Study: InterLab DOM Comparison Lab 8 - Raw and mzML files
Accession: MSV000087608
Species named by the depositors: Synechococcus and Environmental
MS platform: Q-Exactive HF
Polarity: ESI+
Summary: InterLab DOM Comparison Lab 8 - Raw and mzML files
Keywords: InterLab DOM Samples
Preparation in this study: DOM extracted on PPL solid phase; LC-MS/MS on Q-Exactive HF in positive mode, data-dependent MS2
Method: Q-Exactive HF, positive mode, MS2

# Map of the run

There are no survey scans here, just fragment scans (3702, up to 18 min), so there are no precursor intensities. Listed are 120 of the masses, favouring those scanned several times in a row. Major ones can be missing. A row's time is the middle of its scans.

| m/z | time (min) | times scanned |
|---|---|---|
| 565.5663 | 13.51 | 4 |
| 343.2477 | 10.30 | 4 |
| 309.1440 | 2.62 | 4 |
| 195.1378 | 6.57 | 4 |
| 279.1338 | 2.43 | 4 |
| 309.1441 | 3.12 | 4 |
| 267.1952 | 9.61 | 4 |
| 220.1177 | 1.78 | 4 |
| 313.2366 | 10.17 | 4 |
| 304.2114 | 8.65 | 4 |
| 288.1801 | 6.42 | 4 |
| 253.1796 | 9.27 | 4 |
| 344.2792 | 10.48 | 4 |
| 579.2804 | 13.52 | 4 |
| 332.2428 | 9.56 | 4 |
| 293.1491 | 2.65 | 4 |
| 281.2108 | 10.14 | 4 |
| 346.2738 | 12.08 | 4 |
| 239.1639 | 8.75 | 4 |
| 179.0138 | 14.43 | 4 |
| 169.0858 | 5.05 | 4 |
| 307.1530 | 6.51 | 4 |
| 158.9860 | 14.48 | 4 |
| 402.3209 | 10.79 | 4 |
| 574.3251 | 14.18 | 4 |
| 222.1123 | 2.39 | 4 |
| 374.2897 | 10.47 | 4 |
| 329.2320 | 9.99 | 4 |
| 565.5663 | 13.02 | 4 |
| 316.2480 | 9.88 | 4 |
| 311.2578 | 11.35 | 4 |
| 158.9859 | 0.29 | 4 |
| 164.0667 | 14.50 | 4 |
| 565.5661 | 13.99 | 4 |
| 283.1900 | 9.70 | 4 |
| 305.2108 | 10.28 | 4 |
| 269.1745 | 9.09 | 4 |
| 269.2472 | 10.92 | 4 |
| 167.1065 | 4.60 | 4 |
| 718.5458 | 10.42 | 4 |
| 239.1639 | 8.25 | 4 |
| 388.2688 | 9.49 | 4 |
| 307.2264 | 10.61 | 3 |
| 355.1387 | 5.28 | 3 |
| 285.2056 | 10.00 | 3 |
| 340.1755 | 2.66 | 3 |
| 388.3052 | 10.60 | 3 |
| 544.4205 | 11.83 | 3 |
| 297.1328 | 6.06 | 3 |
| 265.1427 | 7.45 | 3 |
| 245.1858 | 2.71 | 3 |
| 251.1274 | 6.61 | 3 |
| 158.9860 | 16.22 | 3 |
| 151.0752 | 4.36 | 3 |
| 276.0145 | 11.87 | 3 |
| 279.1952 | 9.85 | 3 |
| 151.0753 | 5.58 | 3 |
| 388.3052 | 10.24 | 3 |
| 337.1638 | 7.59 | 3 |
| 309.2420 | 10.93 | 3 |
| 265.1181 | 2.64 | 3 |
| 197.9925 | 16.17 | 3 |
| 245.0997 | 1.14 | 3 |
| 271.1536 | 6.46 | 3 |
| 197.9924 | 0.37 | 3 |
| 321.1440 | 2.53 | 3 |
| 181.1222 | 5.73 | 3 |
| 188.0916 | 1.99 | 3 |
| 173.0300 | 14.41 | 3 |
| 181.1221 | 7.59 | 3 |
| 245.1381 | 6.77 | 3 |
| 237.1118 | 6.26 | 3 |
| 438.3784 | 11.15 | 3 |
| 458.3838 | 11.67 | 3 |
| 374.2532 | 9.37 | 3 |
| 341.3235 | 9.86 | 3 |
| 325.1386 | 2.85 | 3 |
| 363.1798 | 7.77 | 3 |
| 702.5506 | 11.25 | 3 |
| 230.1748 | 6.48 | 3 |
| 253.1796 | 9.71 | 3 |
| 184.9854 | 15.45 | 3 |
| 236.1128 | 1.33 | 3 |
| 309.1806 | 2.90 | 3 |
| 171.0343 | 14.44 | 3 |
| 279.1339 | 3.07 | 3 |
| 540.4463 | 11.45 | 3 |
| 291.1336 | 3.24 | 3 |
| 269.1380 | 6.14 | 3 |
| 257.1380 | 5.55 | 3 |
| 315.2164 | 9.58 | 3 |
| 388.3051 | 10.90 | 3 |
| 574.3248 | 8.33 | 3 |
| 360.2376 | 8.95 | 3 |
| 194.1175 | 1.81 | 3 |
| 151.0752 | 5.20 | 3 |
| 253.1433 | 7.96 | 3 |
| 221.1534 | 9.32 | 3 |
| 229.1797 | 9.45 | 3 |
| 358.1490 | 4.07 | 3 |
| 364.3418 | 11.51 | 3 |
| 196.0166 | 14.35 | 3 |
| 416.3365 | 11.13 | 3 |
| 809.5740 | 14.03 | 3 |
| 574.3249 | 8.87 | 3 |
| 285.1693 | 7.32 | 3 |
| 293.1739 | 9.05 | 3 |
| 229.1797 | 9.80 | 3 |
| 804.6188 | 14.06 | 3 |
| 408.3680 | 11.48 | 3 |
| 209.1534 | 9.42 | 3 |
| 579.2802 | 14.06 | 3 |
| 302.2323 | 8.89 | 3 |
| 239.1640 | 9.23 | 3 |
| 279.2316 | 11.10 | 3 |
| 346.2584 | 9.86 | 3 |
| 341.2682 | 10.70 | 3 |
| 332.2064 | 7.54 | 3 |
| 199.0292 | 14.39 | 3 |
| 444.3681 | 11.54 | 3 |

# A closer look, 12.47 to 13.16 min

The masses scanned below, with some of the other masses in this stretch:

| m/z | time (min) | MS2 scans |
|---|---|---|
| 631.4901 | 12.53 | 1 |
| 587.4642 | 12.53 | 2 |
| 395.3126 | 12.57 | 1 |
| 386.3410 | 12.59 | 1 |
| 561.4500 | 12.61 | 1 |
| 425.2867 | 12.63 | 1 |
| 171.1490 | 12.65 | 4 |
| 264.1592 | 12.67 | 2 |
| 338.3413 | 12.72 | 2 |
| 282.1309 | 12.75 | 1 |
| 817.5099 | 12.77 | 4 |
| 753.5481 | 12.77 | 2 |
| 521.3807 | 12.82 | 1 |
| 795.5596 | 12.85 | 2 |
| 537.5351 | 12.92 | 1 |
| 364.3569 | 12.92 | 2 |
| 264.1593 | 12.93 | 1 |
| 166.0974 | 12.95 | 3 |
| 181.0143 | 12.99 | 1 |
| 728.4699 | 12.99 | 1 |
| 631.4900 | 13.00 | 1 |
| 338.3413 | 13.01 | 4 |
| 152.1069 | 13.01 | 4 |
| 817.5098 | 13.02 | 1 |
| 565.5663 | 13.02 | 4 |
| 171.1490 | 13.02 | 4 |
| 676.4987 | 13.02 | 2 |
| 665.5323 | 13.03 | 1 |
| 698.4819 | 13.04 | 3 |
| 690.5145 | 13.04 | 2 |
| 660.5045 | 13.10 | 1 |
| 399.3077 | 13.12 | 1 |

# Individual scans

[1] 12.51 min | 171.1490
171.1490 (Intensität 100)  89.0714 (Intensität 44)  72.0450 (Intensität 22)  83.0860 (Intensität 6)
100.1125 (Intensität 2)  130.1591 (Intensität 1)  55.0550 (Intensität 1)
C9H19N2O+; most likely C9H18N2O as [M+H]+. No structure assigned.
Structure candidates for C9H18N2O [M+H]+, most likely first:
  3-Cyclohexyl-1,1-dimethylurea, CN(C)C(=O)NC1CCCCC1 28%
  none of these 72%
Annotated peaks:
  72.0450: C3H6NO+ loss of C6H13N
  83.0860: C6H11+ loss of C3H8N2O
  89.0714: C3H9N2O+ loss of C6H10
  100.1125: C6H14N+ loss of C3H5NO
  171.1490: precursor

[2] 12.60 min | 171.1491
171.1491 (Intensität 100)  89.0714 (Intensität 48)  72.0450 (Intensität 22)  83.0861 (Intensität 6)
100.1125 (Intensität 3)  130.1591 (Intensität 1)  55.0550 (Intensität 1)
C9H19N2O+; most likely C9H18N2O as [M+H]+. No structure assigned.
Structure candidates for C9H18N2O [M+H]+, most likely first:
  3-Cyclohexyl-1,1-dimethylurea, CN(C)C(=O)NC1CCCCC1 28%
  none of these 72%
Annotated peaks:
  72.0450: C3H6NO+ loss of C6H13N
  83.0861: C6H11+ loss of C3H8N2O
  89.0714: C3H9N2O+ loss of C6H10
  100.1125: C6H14N+ loss of C3H5NO
  171.1491: precursor

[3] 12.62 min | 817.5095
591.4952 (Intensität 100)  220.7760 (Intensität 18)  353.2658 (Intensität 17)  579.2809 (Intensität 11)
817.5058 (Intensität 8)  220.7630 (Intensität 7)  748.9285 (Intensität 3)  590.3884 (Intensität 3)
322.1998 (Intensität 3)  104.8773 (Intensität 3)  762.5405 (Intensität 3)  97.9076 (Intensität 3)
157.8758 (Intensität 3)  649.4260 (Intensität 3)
A weak lead: SQDG 32:0, C41H78O12S, [M+Na]+.
Annotated peaks:
  579.2809: C25H48NaO11S+
  817.5058: precursor

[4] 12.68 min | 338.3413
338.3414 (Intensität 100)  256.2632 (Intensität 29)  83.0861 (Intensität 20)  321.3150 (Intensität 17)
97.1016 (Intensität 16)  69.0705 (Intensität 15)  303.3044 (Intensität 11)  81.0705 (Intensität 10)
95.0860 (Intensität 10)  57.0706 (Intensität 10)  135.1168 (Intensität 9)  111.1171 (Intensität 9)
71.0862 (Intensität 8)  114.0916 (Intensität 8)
C22H44NO+; most likely C22H43NO as [M+H]+. No structure assigned.
Annotated peaks:
  57.0706: C4H9+
  69.0705: C5H9+
  71.0862: C5H11+
  81.0705: C6H9+
  83.0861: C6H11+
  95.0860: C7H11+
  97.1016: C7H13+
  111.1171: C8H15+
  114.0916: C6H12NO+
  135.1168: C10H15+
  256.2632: C16H34NO+ loss of C6H10
  303.3044: C22H39+ loss of H2O + NH3
  321.3150: C22H41O+ loss of NH3
  338.3414: precursor

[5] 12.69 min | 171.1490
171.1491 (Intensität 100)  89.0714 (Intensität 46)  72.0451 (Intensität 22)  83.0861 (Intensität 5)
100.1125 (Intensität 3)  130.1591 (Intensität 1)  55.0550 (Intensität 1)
C9H19N2O+; most likely C9H18N2O as [M+H]+. No structure assigned.
Structure candidates for C9H18N2O [M+H]+, most likely first:
  3-Cyclohexyl-1,1-dimethylurea, CN(C)C(=O)NC1CCCCC1 28%
  none of these 72%
Annotated peaks:
  72.0451: C3H6NO+ loss of C6H13N
  83.0861: C6H11+ loss of C3H8N2O
  89.0714: C3H9N2O+ loss of C6H10
  100.1125: C6H14N+ loss of C3H5NO
  171.1491: precursor

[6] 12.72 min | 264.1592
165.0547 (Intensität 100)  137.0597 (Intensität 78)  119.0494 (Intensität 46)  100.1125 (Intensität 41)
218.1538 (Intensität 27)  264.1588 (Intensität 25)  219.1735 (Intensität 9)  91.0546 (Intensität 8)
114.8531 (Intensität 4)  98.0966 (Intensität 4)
C15H22NO3+; most likely C15H21NO3 as [M+H]+. No structure assigned. Likely class: Carboxylic acids and derivatives.
Structure candidates for C15H21NO3 [M+H]+, most likely first:
  2-(cyclohexylamino)-2-(4-hydroxyphenyl)propanoic acid, CC(NC1CCCCC1)(C(=O)O)c1ccc(O)cc1 21%
  none of these 79%
Annotated peaks:
  91.0546: C7H7+
  100.1125: C6H14N+
  119.0494: C8H7O+
  137.0597: C8H9O2+
  165.0547: C9H9O3+ loss of C6H13N
  218.1538: C14H20NO+ loss of CH2O2
  264.1588: precursor

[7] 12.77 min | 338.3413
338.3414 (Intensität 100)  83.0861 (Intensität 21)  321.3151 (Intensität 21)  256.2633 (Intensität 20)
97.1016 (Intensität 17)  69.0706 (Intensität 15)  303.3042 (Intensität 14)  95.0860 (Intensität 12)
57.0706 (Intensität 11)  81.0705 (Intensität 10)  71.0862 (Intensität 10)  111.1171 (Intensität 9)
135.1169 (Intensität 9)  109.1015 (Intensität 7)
A weak lead: FA 22:1 amide, C22H43NO, [M+H]+.
Annotated peaks:
  57.0706: C4H9+
  69.0706: C5H9+
  71.0862: C5H11+
  81.0705: C6H9+
  83.0861: C6H11+
  95.0860: C7H11+
  97.1016: C7H13+
  109.1015: C8H13+
  111.1171: C8H15+
  135.1169: C10H15+
  256.2633: C16H34NO+ loss of C6H10
  303.3042: C22H39+ loss of H2O + NH3
  321.3151: C22H41O+ loss of NH3
  338.3414: precursor

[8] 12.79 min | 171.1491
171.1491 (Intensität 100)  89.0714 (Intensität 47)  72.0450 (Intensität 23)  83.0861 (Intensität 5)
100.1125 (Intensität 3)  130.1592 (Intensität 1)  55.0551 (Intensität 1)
C9H19N2O+; most likely C9H18N2O as [M+H]+. No structure assigned.
Structure candidates for C9H18N2O [M+H]+, most likely first:
  3-Cyclohexyl-1,1-dimethylurea, CN(C)C(=O)NC1CCCCC1 28%
  none of these 72%
Annotated peaks:
  72.0450: C3H6NO+ loss of C6H13N
  83.0861: C6H11+ loss of C3H8N2O
  89.0714: C3H9N2O+ loss of C6H10
  100.1125: C6H14N+ loss of C3H5NO
  171.1491: precursor

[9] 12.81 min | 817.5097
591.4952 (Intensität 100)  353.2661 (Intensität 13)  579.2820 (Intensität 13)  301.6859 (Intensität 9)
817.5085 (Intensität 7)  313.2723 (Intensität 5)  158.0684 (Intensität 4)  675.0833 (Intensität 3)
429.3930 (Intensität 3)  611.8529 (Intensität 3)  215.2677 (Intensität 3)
A weak lead: SQDG 32:0, C41H78O12S, [M+Na]+.
Annotated peaks:
  353.2661: C19H38NaO4+
  579.2820: C25H48NaO11S+
  817.5085: precursor

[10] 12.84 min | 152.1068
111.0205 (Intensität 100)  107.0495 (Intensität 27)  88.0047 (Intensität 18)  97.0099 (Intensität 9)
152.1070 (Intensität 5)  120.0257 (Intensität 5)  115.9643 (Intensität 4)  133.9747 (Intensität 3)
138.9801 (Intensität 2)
Ion formula probably C9H14NO+. Much of the strong signal is not assigned to this ion.

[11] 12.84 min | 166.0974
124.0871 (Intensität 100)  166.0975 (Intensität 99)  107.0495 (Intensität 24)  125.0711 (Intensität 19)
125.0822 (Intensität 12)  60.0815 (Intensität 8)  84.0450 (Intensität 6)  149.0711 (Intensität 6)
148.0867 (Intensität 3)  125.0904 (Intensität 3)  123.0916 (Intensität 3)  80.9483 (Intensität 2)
C8H12N3O+; most likely C8H11N3O as [M+H]+. No structure assigned.
Structure candidates for C8H11N3O [M+H]+, most likely first:
  N-(2,5-dimethylpyrimidin-4-yl)acetamide, CC(=O)Nc1nc(C)ncc1C (in silico) 9%
  CC(=O)Nc1cnc(C)nc1C (in silico) 4%
  CC(=O)Nc1nc(C)cnc1C (in silico) 4%
  none of these 83%
Annotated peaks:
  84.0450: C4H6NO+ loss of C4H6N2
  107.0495: C7H7O+ loss of CH5N3
  124.0871: C6H10N3+ loss of C2H2O
  125.0711: C6H9N2O+ loss of C2H3N
  149.0711: C8H9N2O+ loss of NH3
  166.0975: precursor

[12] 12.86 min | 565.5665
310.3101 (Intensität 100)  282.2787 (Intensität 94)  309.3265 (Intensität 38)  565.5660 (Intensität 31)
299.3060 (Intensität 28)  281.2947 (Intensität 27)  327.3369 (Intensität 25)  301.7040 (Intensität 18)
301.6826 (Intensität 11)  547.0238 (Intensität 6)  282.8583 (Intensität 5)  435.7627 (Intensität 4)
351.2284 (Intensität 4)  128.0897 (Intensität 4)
[M+H]+ of C36H72N2O2; probably N-[2-(hexadecanoylamino)ethyl]octadecanamide, CCCCCCCCCCCCCCCCCC(=O)NCCNC(=O)CCCCCCCCCCCCCCC or a near isomer.
Annotated peaks:
  281.2947: C18H37N2+
  282.2787: C18H36NO+
  299.3060: C18H39N2O+
  309.3265: C20H41N2+
  310.3101: C20H40NO+
  327.3369: C20H43N2O+
  565.5660: precursor

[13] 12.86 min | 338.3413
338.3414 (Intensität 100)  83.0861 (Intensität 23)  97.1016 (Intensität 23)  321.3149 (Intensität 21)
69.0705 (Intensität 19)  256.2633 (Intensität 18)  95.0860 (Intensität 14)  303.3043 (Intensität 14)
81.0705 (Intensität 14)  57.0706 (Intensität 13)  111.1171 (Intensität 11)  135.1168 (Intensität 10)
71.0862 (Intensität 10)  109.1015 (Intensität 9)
A weak lead: FA 22:1 amide, C22H43NO, [M+H]+.
Annotated peaks:
  57.0706: C4H9+
  69.0705: C5H9+
  71.0862: C5H11+
  81.0705: C6H9+
  83.0861: C6H11+
  95.0860: C7H11+
  97.1016: C7H13+
  109.1015: C8H13+
  111.1171: C8H15+
  135.1168: C10H15+
  256.2633: C16H34NO+ loss of C6H10
  303.3043: C22H39+ loss of H2O + NH3
  321.3149: C22H41O+ loss of NH3
  338.3414: precursor

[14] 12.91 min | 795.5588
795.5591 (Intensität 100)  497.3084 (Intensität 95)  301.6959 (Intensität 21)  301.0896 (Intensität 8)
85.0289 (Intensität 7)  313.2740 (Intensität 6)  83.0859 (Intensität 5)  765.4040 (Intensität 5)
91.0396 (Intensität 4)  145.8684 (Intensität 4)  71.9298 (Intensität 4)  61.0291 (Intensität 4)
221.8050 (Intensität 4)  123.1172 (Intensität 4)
C43H80NaO11+; most likely C43H80O11 as [M+Na]+. No structure assigned. This scan alone may not settle the call.
Annotated peaks:
  83.0859: C6H11+
  85.0289: C4H5O2+
  91.0396: C3H7O3+
  301.0896: C11H18NaO8+
  313.2740: C19H37O3+
  497.3084: C25H46NaO8+
  795.5591: precursor

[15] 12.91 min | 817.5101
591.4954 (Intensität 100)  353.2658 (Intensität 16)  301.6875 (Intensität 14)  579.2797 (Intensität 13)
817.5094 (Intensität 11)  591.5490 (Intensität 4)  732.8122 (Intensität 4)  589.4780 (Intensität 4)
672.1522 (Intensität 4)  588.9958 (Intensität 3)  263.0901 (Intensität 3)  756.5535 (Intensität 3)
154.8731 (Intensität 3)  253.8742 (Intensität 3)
A weak lead: SQDG 32:0, C41H78O12S, [M+Na]+.
Annotated peaks:
  353.2658: C19H38NaO4+
  817.5094: precursor

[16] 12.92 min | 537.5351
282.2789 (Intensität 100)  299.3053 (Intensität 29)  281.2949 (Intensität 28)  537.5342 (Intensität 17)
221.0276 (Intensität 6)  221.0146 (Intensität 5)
[M+H]+ of C34H68N2O2; probably N-[2-(hexadecanoylamino)ethyl]hexadecanamide, CCCCCCCCCCCCCCCC(=O)NCCNC(=O)CCCCCCCCCCCCCCC or a near isomer. Likely class: Fatty Acyls.
Annotated peaks:
  281.2949: C18H37N2+
  282.2789: C18H36NO+
  299.3053: C18H39N2O+
  537.5342: precursor

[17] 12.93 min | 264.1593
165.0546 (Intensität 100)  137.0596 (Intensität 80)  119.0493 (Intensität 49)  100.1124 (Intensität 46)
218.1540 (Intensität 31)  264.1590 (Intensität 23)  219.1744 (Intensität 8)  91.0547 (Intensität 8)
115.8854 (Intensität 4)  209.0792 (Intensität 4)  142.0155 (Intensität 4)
C15H22NO3+; most likely C15H21NO3 as [M+H]+. No structure assigned.
Structure candidates for C15H21NO3 [M+H]+, most likely first:
  2-(cyclohexylamino)-2-(4-hydroxyphenyl)propanoic acid, CC(NC1CCCCC1)(C(=O)O)c1ccc(O)cc1 21%
  none of these 79%
Annotated peaks:
  91.0547: C7H7+
  100.1124: C6H14N+
  119.0493: C8H7O+
  137.0596: C8H9O2+
  165.0546: C9H9O3+ loss of C6H13N
  218.1540: C14H20NO+ loss of CH2O2
  264.1590: precursor

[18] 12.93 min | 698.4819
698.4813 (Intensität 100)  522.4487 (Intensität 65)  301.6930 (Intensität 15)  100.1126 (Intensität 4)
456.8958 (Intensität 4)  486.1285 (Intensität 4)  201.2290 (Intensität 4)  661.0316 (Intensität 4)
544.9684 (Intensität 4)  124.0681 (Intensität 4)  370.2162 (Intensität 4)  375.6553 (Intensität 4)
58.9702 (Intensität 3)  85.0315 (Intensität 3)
C36H69NNaO10+; most likely C36H69NO10 as [M+Na]+. No structure assigned. This ion alone may not settle the call.
Annotated peaks:
  100.1126: C6H14N+
  522.4487: C30H61NNaO4+
  698.4813: precursor

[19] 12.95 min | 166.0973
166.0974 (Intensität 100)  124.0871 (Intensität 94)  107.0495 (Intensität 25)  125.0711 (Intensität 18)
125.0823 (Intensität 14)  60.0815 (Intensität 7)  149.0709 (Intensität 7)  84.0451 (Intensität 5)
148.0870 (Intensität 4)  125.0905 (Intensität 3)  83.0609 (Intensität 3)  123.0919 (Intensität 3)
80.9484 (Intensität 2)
C8H12N3O+; most likely C8H11N3O as [M+H]+. No structure assigned.
Structure candidates for C8H11N3O [M+H]+, most likely first:
  N-(2,5-dimethylpyrimidin-4-yl)acetamide, CC(=O)Nc1nc(C)ncc1C (in silico) 9%
  CC(=O)Nc1cnc(C)nc1C (in silico) 4%
  CC(=O)Nc1nc(C)cnc1C (in silico) 4%
  none of these 83%
Annotated peaks:
  84.0451: C4H6NO+ loss of C4H6N2
  107.0495: C7H7O+ loss of CH5N3
  124.0871: C6H10N3+ loss of C2H2O
  125.0711: C6H9N2O+ loss of C2H3N
  148.0870: C8H10N3+ loss of H2O
  149.0709: C8H9N2O+ loss of NH3
  166.0974: precursor

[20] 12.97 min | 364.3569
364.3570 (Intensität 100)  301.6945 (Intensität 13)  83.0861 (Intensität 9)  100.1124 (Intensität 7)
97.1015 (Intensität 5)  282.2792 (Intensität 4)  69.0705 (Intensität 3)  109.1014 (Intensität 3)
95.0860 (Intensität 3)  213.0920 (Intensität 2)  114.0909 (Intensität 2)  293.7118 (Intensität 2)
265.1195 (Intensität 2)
Ion formula C24H46NO+; adduct and structure open. This scan alone may not settle the call.
Annotated peaks:
  69.0705: C5H9+
  83.0861: C6H11+
  95.0860: C7H11+
  97.1015: C7H13+
  100.1124: C6H14N+
  109.1014: C8H13+
  114.0909: C6H12NO+
  282.2792: C18H36NO+ loss of C6H10
  364.3570: precursor

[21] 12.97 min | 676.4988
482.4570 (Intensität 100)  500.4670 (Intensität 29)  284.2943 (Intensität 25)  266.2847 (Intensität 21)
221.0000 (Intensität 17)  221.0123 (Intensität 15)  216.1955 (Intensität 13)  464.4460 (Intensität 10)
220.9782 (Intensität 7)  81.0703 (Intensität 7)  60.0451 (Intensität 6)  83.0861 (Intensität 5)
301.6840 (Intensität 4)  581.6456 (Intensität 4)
C36H70NO10+; most likely C36H69NO10 as [M+H]+. No structure assigned.
Structure candidates for C36H69NO10 [M+H]+, most likely first:
  CCCCCCCCCCCCCCCC(O)C(COC1OC(C(=O)O)C(O)C(O)C1O)NC(=O)C(O)CCCCCCCCCC (in silico) 19%
  none of these 81%
Annotated peaks:
  60.0451: C2H6NO+
  81.0703: C6H9+
  83.0861: C6H11+
  216.1955: C12H26NO2+
  266.2847: C18H36N+
  284.2943: C18H38NO+
  464.4460: C30H58NO2+
  482.4570: C30H60NO3+
  500.4670: C30H62NO4+

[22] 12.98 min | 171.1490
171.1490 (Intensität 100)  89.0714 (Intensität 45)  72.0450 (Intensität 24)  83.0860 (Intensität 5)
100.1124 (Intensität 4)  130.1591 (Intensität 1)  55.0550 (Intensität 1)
C9H19N2O+; most likely C9H18N2O as [M+H]+. No structure assigned.
Structure candidates for C9H18N2O [M+H]+, most likely first:
  3-Cyclohexyl-1,1-dimethylurea, CN(C)C(=O)NC1CCCCC1 28%
  none of these 72%
Annotated peaks:
  72.0450: C3H6NO+ loss of C6H13N
  83.0860: C6H11+ loss of C3H8N2O
  89.0714: C3H9N2O+ loss of C6H10
  100.1124: C6H14N+ loss of C3H5NO
  171.1490: precursor

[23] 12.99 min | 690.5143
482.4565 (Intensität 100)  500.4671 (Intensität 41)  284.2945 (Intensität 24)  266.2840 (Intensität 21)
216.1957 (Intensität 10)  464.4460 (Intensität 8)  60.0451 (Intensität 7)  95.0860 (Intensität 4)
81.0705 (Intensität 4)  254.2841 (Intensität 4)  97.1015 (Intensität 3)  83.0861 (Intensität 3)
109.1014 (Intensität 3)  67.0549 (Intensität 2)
Likely the lipid HexCer 31:1;O4 (C37H71NO10, [M+H]+).
Annotated peaks:
  60.0451: C2H6NO+
  81.0705: C6H9+
  95.0860: C7H11+
  216.1957: C12H26NO2+
  266.2840: C18H36N+
  284.2945: C18H38NO+
  464.4460: C30H58NO2+
  482.4565: C30H60NO3+
  500.4671: C30H62NO4+

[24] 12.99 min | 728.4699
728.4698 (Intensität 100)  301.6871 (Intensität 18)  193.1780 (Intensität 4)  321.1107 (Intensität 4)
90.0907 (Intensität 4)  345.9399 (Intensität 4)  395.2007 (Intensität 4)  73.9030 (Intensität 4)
Comes out with scan 23, and the two masses fit one molecule, C37H71NO10, as [M+H]+ there and [M+K]+ here. That would make the ion C37H71KNO10+.

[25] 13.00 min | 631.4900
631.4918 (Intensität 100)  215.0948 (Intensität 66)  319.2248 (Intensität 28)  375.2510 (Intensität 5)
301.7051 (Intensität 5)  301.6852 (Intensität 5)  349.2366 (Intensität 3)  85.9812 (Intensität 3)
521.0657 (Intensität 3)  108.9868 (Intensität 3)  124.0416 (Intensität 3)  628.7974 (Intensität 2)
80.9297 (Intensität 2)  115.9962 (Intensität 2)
Ion formula C37H68NaO6+; adduct and structure open.

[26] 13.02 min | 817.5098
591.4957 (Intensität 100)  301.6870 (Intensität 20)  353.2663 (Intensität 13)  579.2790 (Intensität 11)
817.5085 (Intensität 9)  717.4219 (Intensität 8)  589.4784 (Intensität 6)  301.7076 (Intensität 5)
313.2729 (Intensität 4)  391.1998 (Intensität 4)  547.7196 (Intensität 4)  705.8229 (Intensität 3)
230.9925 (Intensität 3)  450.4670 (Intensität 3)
A weak lead: SQDG 32:0, C41H78O12S, [M+Na]+.
Annotated peaks:
  353.2663: C19H38NaO4+
  717.4219: C35H66NaO11S+
  817.5085: precursor

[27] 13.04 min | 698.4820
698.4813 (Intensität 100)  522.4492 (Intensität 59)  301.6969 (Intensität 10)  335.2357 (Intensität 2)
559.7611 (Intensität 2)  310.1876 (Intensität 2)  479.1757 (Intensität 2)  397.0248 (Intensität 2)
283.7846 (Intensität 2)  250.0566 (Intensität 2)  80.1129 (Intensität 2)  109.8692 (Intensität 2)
C36H69NNaO10+; most likely C36H69NO10 as [M+Na]+. No structure assigned. This ion alone may not settle the call.
Annotated peaks:
  522.4492: C30H61NNaO4+
  698.4813: precursor

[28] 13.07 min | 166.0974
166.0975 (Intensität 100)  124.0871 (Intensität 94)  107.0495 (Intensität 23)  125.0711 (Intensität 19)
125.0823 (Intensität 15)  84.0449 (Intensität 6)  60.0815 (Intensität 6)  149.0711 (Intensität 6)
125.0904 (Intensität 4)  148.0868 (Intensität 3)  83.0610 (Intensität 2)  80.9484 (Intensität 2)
C8H12N3O+; most likely C8H11N3O as [M+H]+. No structure assigned.
Structure candidates for C8H11N3O [M+H]+, most likely first:
  N-(2,5-dimethylpyrimidin-4-yl)acetamide, CC(=O)Nc1nc(C)ncc1C (in silico) 9%
  CC(=O)Nc1cnc(C)nc1C (in silico) 4%
  CC(=O)Nc1nc(C)cnc1C (in silico) 4%
  none of these 83%
Annotated peaks:
  84.0449: C4H6NO+ loss of C4H6N2
  107.0495: C7H7O+ loss of CH5N3
  124.0871: C6H10N3+ loss of C2H2O
  125.0711: C6H9N2O+ loss of C2H3N
  149.0711: C8H9N2O+ loss of NH3
  166.0975: precursor

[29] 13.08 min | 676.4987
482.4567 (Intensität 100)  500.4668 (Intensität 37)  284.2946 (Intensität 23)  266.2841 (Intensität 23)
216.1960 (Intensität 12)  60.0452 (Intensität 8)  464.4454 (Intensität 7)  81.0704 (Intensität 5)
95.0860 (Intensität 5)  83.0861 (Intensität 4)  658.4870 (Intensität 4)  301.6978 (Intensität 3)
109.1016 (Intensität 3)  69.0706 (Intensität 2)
C36H70NO10+; most likely C36H69NO10 as [M+H]+. No structure assigned.
Structure candidates for C36H69NO10 [M+H]+, most likely first:
  CCCCCCCCCCCCCCCC(O)C(COC1OC(C(=O)O)C(O)C(O)C1O)NC(=O)C(O)CCCCCCCCCC (in silico) 19%
  none of these 81%
Annotated peaks:
  60.0452: C2H6NO+
  81.0704: C6H9+
  95.0860: C7H11+
  216.1960: C12H26NO2+
  266.2841: C18H36N+
  284.2946: C18H38NO+
  482.4567: C30H60NO3+
  500.4668: C30H62NO4+

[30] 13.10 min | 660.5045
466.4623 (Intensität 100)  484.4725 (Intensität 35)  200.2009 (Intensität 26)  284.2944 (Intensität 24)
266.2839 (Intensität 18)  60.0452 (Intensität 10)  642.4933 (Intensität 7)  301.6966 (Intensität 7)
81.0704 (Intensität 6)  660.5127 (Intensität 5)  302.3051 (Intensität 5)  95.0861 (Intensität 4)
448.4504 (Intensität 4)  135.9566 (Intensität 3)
C36H70NO9+; most likely C36H69NO9 as [M+H]+. No structure assigned. Likely class: Sphingolipids.
Structure candidates for C36H69NO9 [M+H]+, most likely first:
  CCCCCCCCCCCCCCCC(O)C(COC1OC(C(=O)O)C(O)C(O)C1O)NC(=O)CCCCCCCCCCC (in silico) 20%
  none of these 80%
Annotated peaks:
  60.0452: C2H6NO+
  81.0704: C6H9+
  95.0861: C7H11+
  200.2009: C12H26NO+
  266.2839: C18H36N+
  284.2944: C18H38NO+
  302.3051: C18H40NO2+
  466.4623: C30H60NO2+
  484.4725: C30H62NO3+
  642.4933: C36H68NO8+ loss of H2O
  660.5127: precursor

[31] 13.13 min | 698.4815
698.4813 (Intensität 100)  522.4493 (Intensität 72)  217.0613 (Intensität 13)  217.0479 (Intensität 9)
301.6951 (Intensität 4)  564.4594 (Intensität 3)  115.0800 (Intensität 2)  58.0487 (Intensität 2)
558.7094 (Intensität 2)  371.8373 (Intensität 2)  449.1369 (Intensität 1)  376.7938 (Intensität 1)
C36H69NNaO10+; most likely C36H69NO10 as [M+Na]+. No structure assigned. This ion alone may not settle the call.
Annotated peaks:
  522.4493: C30H61NNaO4+
  564.4594: C32H63NNaO5+
  698.4813: precursor

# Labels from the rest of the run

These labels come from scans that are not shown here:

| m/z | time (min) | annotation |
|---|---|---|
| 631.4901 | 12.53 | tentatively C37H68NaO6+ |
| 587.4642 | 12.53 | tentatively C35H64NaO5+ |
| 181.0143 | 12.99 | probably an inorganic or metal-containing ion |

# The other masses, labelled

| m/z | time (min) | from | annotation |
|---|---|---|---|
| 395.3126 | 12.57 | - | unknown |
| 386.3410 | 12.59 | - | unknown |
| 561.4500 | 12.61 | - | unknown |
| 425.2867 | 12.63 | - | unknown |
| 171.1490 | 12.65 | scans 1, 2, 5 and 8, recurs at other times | probably C9H18N2O [M+H]+ (perhaps background, or a peak's tail) |
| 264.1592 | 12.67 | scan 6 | probably C15H21NO3 [M+H]+ |
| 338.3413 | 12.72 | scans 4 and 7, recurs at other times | tentatively FA 22:1 amide, C22H43NO [M+H]+, usually a lab contaminant (perhaps background, or a peak's tail) |
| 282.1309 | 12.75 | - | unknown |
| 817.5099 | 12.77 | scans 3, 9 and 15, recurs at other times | tentatively SQDG 32:0, C41H78O12S [M+Na]+ (perhaps background, or a peak's tail) |
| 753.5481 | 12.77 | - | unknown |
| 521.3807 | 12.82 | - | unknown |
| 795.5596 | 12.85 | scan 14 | probably C43H80O11 [M+Na]+ |
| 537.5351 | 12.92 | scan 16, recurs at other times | likely N-[2-(hexadecanoylamino)ethyl]hexadecanamide or an isomer, C34H68N2O2 [M+H]+, usually a lab contaminant (perhaps background, or a peak's tail) |
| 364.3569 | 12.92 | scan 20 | probably C24H46NO+ |
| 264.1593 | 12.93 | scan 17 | probably C15H21NO3 [M+H]+ |
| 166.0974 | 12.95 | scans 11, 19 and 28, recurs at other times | probably C8H11N3O [M+H]+ (perhaps background, or a peak's tail) |
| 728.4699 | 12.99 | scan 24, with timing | probably [M+K]+ of the molecule that gives 690.5145 (likely HexCer 31:1;O4) |
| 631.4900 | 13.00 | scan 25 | probably C37H68NaO6+ |
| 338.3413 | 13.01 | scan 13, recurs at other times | tentatively FA 22:1 amide, C22H43NO [M+H]+, usually a lab contaminant (perhaps background, or a peak's tail) |
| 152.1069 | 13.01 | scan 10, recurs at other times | tentatively C9H14NO+ (the spectrum may be mixed) (perhaps background, or a peak's tail) |
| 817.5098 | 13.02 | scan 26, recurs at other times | tentatively SQDG 32:0, C41H78O12S [M+Na]+ (perhaps background, or a peak's tail) |
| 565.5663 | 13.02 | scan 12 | likely N-[2-(hexadecanoylamino)ethyl]octadecanamide or an isomer, C36H72N2O2 [M+H]+, usually a lab contaminant |
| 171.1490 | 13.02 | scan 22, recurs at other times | probably C9H18N2O [M+H]+ (perhaps background, or a peak's tail) |
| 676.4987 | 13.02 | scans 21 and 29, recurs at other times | probably C36H69NO10 [M+H]+ (perhaps background, or a peak's tail) |
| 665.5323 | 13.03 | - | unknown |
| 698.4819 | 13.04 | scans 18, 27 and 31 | probably C36H69NO10 [M+Na]+ |
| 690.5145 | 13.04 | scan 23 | likely HexCer 31:1;O4, C37H71NO10 [M+H]+ |
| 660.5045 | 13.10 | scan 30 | probably C36H69NO9 [M+H]+ |
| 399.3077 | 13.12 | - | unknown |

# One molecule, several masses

- At 13.04 min, 2 masses probably come from one molecule, likely HexCer 31:1;O4 (C37H71NO10): 690.5145 [M+H]+ and 728.4699 [M+K]+.